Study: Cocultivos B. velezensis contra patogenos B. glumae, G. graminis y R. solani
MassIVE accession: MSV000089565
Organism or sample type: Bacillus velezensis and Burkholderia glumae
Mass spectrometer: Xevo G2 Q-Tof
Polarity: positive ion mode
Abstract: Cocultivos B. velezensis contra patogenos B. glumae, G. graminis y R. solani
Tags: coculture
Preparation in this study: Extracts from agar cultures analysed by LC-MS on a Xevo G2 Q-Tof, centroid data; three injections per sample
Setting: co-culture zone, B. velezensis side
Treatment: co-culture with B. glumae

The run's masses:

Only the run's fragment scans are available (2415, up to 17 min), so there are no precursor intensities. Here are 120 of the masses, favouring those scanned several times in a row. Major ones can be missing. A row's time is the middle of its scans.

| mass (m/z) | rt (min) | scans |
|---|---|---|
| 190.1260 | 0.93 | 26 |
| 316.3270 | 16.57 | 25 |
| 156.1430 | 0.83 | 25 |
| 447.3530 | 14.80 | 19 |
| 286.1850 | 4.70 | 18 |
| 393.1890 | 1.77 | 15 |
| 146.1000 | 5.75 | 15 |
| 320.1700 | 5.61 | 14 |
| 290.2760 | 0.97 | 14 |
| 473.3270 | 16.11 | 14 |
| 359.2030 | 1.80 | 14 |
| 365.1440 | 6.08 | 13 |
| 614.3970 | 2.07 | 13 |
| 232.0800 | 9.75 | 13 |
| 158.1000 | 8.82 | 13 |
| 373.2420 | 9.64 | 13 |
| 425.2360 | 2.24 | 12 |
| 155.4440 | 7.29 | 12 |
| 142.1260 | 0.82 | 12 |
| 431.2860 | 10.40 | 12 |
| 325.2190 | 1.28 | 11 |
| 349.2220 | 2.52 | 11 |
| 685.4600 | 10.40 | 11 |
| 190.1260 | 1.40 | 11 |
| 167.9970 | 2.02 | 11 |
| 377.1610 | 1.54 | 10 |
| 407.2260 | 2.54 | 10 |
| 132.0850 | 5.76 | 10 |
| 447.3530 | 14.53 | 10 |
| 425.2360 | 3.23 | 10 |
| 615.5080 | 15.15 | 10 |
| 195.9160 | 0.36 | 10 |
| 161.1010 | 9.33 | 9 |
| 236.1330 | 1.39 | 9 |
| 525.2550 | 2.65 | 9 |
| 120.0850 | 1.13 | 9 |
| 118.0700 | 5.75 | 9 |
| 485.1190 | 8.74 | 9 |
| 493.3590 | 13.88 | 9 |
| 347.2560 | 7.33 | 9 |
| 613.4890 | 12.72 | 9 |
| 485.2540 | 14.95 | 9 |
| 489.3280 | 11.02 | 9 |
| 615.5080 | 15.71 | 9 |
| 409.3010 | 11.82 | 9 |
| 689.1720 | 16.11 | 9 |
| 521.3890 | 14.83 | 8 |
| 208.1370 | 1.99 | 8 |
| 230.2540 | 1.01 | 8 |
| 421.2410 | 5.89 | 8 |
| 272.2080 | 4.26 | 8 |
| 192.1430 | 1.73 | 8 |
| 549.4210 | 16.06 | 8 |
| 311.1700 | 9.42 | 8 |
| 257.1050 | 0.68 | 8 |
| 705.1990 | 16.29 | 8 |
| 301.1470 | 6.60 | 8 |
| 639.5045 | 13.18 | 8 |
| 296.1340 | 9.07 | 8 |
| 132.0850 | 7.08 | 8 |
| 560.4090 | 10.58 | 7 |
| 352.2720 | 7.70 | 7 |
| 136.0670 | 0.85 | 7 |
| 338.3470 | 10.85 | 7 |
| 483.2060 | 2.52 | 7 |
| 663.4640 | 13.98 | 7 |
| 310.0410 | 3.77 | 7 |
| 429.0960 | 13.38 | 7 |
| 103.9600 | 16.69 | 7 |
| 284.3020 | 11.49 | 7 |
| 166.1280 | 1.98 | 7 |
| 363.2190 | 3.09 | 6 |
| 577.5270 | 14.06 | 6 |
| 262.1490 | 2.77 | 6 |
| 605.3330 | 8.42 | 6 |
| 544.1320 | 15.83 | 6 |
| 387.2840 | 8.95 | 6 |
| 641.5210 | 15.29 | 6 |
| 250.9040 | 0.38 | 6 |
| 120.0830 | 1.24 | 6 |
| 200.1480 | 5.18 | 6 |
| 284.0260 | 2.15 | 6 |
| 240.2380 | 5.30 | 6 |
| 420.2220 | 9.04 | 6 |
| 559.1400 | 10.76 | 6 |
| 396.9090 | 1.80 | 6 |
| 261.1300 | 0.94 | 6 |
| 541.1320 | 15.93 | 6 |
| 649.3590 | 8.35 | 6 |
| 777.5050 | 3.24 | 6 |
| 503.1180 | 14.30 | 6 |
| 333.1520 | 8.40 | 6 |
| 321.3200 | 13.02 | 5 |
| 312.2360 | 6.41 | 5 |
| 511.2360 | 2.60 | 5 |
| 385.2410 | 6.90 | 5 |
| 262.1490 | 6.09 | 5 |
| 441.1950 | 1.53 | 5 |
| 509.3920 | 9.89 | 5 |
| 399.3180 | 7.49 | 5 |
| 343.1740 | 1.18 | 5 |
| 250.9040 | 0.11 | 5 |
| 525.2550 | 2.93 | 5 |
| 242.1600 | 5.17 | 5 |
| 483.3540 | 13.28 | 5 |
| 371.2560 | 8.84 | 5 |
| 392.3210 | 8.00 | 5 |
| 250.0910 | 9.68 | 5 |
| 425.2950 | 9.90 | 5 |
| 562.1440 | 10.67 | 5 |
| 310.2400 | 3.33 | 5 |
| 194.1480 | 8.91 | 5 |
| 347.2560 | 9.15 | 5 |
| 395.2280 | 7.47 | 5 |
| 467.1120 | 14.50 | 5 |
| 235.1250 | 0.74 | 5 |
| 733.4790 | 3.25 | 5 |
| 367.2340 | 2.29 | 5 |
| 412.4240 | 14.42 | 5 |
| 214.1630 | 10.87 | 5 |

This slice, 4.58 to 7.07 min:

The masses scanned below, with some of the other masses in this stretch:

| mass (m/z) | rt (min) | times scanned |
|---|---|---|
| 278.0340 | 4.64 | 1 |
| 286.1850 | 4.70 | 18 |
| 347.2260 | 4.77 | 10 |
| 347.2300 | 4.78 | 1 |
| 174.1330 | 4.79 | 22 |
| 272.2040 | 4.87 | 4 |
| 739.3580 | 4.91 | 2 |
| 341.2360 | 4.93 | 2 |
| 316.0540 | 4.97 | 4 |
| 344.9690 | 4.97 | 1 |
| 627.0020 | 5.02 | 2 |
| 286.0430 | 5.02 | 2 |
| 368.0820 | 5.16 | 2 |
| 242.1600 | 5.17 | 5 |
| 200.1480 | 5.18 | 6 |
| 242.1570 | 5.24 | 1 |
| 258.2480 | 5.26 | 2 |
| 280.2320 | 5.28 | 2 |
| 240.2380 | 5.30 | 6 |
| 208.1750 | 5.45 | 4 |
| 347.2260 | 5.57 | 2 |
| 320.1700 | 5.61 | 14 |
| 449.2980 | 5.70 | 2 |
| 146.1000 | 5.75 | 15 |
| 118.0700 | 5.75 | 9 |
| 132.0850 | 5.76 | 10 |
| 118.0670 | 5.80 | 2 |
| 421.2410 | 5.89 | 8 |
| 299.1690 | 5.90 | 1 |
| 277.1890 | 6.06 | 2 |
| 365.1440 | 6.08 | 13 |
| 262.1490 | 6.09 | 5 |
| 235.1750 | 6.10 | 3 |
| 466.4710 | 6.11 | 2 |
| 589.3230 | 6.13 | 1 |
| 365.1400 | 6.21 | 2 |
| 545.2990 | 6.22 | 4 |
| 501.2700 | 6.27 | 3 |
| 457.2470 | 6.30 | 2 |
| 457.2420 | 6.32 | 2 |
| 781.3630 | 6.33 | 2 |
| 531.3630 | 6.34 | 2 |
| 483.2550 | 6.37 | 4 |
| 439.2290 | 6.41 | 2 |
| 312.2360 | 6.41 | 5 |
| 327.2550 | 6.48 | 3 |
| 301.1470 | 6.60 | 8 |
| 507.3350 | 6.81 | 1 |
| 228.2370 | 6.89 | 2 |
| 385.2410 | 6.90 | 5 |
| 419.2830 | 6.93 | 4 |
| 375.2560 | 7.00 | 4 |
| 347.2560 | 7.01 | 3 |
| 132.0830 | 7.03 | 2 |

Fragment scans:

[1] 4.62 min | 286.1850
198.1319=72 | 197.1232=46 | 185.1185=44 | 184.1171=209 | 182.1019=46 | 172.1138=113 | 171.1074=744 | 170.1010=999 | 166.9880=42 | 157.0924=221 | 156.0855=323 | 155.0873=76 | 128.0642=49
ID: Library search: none. Formula: undetermined.

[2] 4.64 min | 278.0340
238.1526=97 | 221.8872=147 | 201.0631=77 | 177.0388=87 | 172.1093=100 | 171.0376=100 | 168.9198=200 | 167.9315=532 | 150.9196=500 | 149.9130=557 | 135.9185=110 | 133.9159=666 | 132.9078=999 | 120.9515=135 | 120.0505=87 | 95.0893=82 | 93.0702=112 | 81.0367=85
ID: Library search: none. Formula: undetermined. Fragments with one fitting formula: 93.0702 C7H9+.

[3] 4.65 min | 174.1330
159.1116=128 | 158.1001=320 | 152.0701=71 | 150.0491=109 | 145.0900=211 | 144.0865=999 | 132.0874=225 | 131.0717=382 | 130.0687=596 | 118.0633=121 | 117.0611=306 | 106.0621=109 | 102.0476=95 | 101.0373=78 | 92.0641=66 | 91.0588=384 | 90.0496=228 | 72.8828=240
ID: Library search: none. Formula: undetermined.

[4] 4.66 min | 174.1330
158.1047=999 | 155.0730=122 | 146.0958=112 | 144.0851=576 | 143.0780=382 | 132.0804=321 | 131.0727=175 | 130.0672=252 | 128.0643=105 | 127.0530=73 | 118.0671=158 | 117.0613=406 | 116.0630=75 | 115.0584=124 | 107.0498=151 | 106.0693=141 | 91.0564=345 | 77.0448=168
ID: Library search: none. Formula: undetermined. Mass differences fit C3H9N to 115.0584, C5H8 to 106.0693.

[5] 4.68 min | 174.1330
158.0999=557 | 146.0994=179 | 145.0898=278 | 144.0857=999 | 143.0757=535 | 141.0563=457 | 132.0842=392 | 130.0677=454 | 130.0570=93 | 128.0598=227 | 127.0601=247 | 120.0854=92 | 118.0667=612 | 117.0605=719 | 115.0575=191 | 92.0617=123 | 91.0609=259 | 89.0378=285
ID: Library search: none. Formula: undetermined.

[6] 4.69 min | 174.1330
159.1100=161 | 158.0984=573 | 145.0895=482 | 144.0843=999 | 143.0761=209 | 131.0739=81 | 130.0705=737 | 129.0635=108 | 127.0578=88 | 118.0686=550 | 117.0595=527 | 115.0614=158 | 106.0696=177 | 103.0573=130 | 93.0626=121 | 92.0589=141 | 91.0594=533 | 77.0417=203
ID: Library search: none. Formula: undetermined. Mass differences fit C4H8 to 118.0686, C5H8 to 106.0696.

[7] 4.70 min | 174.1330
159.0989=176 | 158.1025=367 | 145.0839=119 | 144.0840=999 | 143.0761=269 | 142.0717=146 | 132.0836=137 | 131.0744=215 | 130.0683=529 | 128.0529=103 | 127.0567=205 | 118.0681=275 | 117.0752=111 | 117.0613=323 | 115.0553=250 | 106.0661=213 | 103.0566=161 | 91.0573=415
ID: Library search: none. Formula: undetermined.

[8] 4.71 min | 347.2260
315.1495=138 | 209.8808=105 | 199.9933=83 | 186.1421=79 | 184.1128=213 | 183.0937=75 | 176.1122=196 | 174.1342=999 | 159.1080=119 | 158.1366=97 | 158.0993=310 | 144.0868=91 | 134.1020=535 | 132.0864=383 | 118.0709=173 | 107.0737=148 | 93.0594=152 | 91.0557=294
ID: Ion formula probably C22H27N4+. This scan alone may not settle the call. Much of the strong signal is not assigned to this ion.

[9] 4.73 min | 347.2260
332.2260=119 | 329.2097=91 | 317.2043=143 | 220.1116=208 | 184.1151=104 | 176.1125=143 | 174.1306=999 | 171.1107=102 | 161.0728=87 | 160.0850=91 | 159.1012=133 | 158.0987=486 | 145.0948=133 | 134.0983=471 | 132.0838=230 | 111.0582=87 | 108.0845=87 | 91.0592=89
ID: Ion formula probably C22H27N4+. This scan alone may not settle the call. Much of the strong signal is not assigned to this ion.

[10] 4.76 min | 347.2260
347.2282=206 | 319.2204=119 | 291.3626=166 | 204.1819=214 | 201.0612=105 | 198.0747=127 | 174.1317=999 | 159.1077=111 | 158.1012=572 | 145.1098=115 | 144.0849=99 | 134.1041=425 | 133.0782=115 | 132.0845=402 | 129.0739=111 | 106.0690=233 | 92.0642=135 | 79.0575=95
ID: Ion formula probably C22H27N4+. This scan alone may not settle the call. Much of the strong signal is not assigned to this ion.

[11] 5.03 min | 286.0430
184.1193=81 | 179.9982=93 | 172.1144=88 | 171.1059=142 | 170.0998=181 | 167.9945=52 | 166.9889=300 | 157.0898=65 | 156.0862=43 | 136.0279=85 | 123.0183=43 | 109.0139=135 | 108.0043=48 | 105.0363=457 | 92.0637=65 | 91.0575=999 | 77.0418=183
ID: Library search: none. Tentative formulas, best first: C11H13ClN3O2S+, score 0.43.

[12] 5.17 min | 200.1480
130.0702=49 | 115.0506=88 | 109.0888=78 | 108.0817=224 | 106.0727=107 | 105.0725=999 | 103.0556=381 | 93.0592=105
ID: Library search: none. Formula: undetermined.

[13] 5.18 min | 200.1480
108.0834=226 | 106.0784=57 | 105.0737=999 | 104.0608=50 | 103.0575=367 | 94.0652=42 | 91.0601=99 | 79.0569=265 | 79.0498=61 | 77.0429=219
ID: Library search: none. Tentative formulas, best first: C11H22NS+, score 0.63. If right, neutral C11H21NS, [M+H]+. Under C11H22NS+: assigned product ions: 105.0737 C5H13S+, 103.0575 C5H11S+, 94.0652 C6H8N+, 77.0429 C3H9S+.

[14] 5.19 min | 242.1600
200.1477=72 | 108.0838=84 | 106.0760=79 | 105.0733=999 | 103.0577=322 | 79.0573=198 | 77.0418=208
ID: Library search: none. Tentative formulas, best first: C13H24NOS+, score 0.16.

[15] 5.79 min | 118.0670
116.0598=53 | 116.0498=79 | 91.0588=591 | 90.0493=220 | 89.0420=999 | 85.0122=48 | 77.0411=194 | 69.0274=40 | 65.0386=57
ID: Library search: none. Formula: undetermined. Fragments with one fitting formula: 116.0498 C8H6N+, 65.0386 C5H5+.

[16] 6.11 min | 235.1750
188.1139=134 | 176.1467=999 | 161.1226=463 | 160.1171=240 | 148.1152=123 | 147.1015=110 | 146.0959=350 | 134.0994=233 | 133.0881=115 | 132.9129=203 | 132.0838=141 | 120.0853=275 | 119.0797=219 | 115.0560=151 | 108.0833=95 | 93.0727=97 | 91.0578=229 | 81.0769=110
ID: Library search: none. Formula: undetermined.

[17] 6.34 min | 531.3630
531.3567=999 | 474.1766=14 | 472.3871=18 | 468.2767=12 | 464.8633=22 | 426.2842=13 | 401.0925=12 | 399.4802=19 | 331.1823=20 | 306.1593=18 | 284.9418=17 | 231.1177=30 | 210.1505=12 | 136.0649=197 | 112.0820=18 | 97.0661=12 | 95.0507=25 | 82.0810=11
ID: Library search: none. Formula: undetermined. Fragments with one fitting formula: 97.0661 C6H9O+.

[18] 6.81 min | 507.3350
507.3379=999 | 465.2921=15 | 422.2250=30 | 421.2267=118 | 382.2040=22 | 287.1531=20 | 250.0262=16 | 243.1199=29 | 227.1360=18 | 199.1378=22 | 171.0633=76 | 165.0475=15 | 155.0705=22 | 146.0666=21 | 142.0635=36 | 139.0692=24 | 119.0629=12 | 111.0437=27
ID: [M+H]+ of C29H46O7, probably CCCCCCCC(=O)OC1CCC2(C)OC2C(O)C2=C(C)C(=O)OC2(OC)CC(C)=CCCC1C.

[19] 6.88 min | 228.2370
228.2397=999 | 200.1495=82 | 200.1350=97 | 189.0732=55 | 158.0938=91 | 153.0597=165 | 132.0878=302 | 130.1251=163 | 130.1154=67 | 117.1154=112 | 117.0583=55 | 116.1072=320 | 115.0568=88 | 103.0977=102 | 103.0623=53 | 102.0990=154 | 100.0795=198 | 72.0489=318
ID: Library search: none. Formula: undetermined.

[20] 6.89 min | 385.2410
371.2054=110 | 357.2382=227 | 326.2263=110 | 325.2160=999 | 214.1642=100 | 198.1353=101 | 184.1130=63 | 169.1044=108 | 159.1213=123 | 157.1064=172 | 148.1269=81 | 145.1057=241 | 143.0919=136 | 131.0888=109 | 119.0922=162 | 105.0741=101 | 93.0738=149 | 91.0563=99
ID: Ion formula probably C24H33O4+. Much of the strong signal is not assigned to this ion.

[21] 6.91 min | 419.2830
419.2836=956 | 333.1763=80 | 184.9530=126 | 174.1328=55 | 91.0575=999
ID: Ion formula probably C25H39O5+. This scan alone may not settle the call. Much of the strong signal is not assigned to this ion.

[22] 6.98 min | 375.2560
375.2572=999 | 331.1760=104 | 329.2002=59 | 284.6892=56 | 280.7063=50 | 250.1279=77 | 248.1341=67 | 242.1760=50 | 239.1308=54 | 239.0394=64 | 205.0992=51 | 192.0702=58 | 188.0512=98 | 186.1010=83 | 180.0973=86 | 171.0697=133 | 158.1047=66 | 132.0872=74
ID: Ion formula probably C23H35O4+. This scan alone may not settle the call.

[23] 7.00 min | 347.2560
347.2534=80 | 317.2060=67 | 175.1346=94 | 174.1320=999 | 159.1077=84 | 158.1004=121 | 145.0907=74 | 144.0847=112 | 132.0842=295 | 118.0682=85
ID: Possibly a dimer of the ion at 174.1320. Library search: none. Tentative formulas, best first: C21H35N2S+, score 0.10.

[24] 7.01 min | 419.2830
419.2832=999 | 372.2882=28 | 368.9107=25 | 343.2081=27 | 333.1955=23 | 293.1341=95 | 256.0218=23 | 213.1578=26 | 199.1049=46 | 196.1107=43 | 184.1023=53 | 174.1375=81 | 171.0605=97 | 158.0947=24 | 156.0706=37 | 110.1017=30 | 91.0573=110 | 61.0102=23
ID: Ion formula probably C25H39O5+. This scan alone may not settle the call.

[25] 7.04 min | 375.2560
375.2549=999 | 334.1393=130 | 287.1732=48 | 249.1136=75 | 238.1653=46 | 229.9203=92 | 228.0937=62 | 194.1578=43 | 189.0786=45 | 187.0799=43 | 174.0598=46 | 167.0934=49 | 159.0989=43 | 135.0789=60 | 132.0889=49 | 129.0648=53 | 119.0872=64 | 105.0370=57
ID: Ion formula probably C23H35O4+. This scan alone may not settle the call.

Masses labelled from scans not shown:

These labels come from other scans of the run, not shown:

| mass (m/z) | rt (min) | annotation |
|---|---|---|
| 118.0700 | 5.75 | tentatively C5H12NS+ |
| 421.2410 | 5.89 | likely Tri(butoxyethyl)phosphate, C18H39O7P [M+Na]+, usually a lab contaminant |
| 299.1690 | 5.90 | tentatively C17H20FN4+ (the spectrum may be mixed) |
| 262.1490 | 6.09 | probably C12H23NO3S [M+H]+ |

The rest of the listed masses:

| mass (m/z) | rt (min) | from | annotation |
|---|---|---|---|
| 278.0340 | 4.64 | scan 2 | unknown |
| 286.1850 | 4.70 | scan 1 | unknown |
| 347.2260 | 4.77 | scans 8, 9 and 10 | tentatively C22H27N4+ (the spectrum may be mixed) |
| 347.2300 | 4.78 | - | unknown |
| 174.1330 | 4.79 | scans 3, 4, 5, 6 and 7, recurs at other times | unknown (perhaps background, or a peak's tail) |
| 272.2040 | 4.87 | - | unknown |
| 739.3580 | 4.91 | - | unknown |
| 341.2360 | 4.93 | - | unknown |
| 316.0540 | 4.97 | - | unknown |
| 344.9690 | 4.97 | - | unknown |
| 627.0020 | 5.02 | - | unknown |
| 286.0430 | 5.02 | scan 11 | unknown |
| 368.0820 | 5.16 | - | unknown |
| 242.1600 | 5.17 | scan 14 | unknown |
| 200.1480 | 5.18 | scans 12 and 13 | unknown |
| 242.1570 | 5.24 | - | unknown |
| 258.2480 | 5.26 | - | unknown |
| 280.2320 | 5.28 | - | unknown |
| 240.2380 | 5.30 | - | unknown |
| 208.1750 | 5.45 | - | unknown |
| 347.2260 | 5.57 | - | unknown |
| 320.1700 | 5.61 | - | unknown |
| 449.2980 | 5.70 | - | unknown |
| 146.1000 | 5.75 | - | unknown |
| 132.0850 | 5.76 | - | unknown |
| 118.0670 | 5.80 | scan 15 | unknown |
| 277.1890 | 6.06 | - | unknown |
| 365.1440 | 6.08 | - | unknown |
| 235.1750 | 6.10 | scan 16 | unknown |
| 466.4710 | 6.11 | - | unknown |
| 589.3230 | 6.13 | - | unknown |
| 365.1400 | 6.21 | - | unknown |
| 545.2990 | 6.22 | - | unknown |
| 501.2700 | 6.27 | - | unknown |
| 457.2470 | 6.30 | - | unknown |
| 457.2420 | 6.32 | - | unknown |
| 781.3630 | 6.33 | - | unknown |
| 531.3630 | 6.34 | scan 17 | unknown |
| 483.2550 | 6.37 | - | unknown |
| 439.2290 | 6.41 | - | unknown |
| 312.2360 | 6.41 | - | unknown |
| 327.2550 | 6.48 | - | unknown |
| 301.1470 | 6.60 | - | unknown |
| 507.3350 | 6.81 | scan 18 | likely CCCCCCCC(=O)OC1CCC2(C)OC2C(O)C2=C(C)C(=O)OC2(OC)CC(C)=CCCC1C, C29H46O7 [M+H]+ |
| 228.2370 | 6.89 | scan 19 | unknown |
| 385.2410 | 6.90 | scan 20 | tentatively C24H33O4+ (the spectrum may be mixed) |
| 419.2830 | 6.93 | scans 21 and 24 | tentatively C25H39O5+ (the spectrum may be mixed) |
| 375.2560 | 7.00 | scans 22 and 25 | tentatively C23H35O4+ |
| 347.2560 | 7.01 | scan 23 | unknown |
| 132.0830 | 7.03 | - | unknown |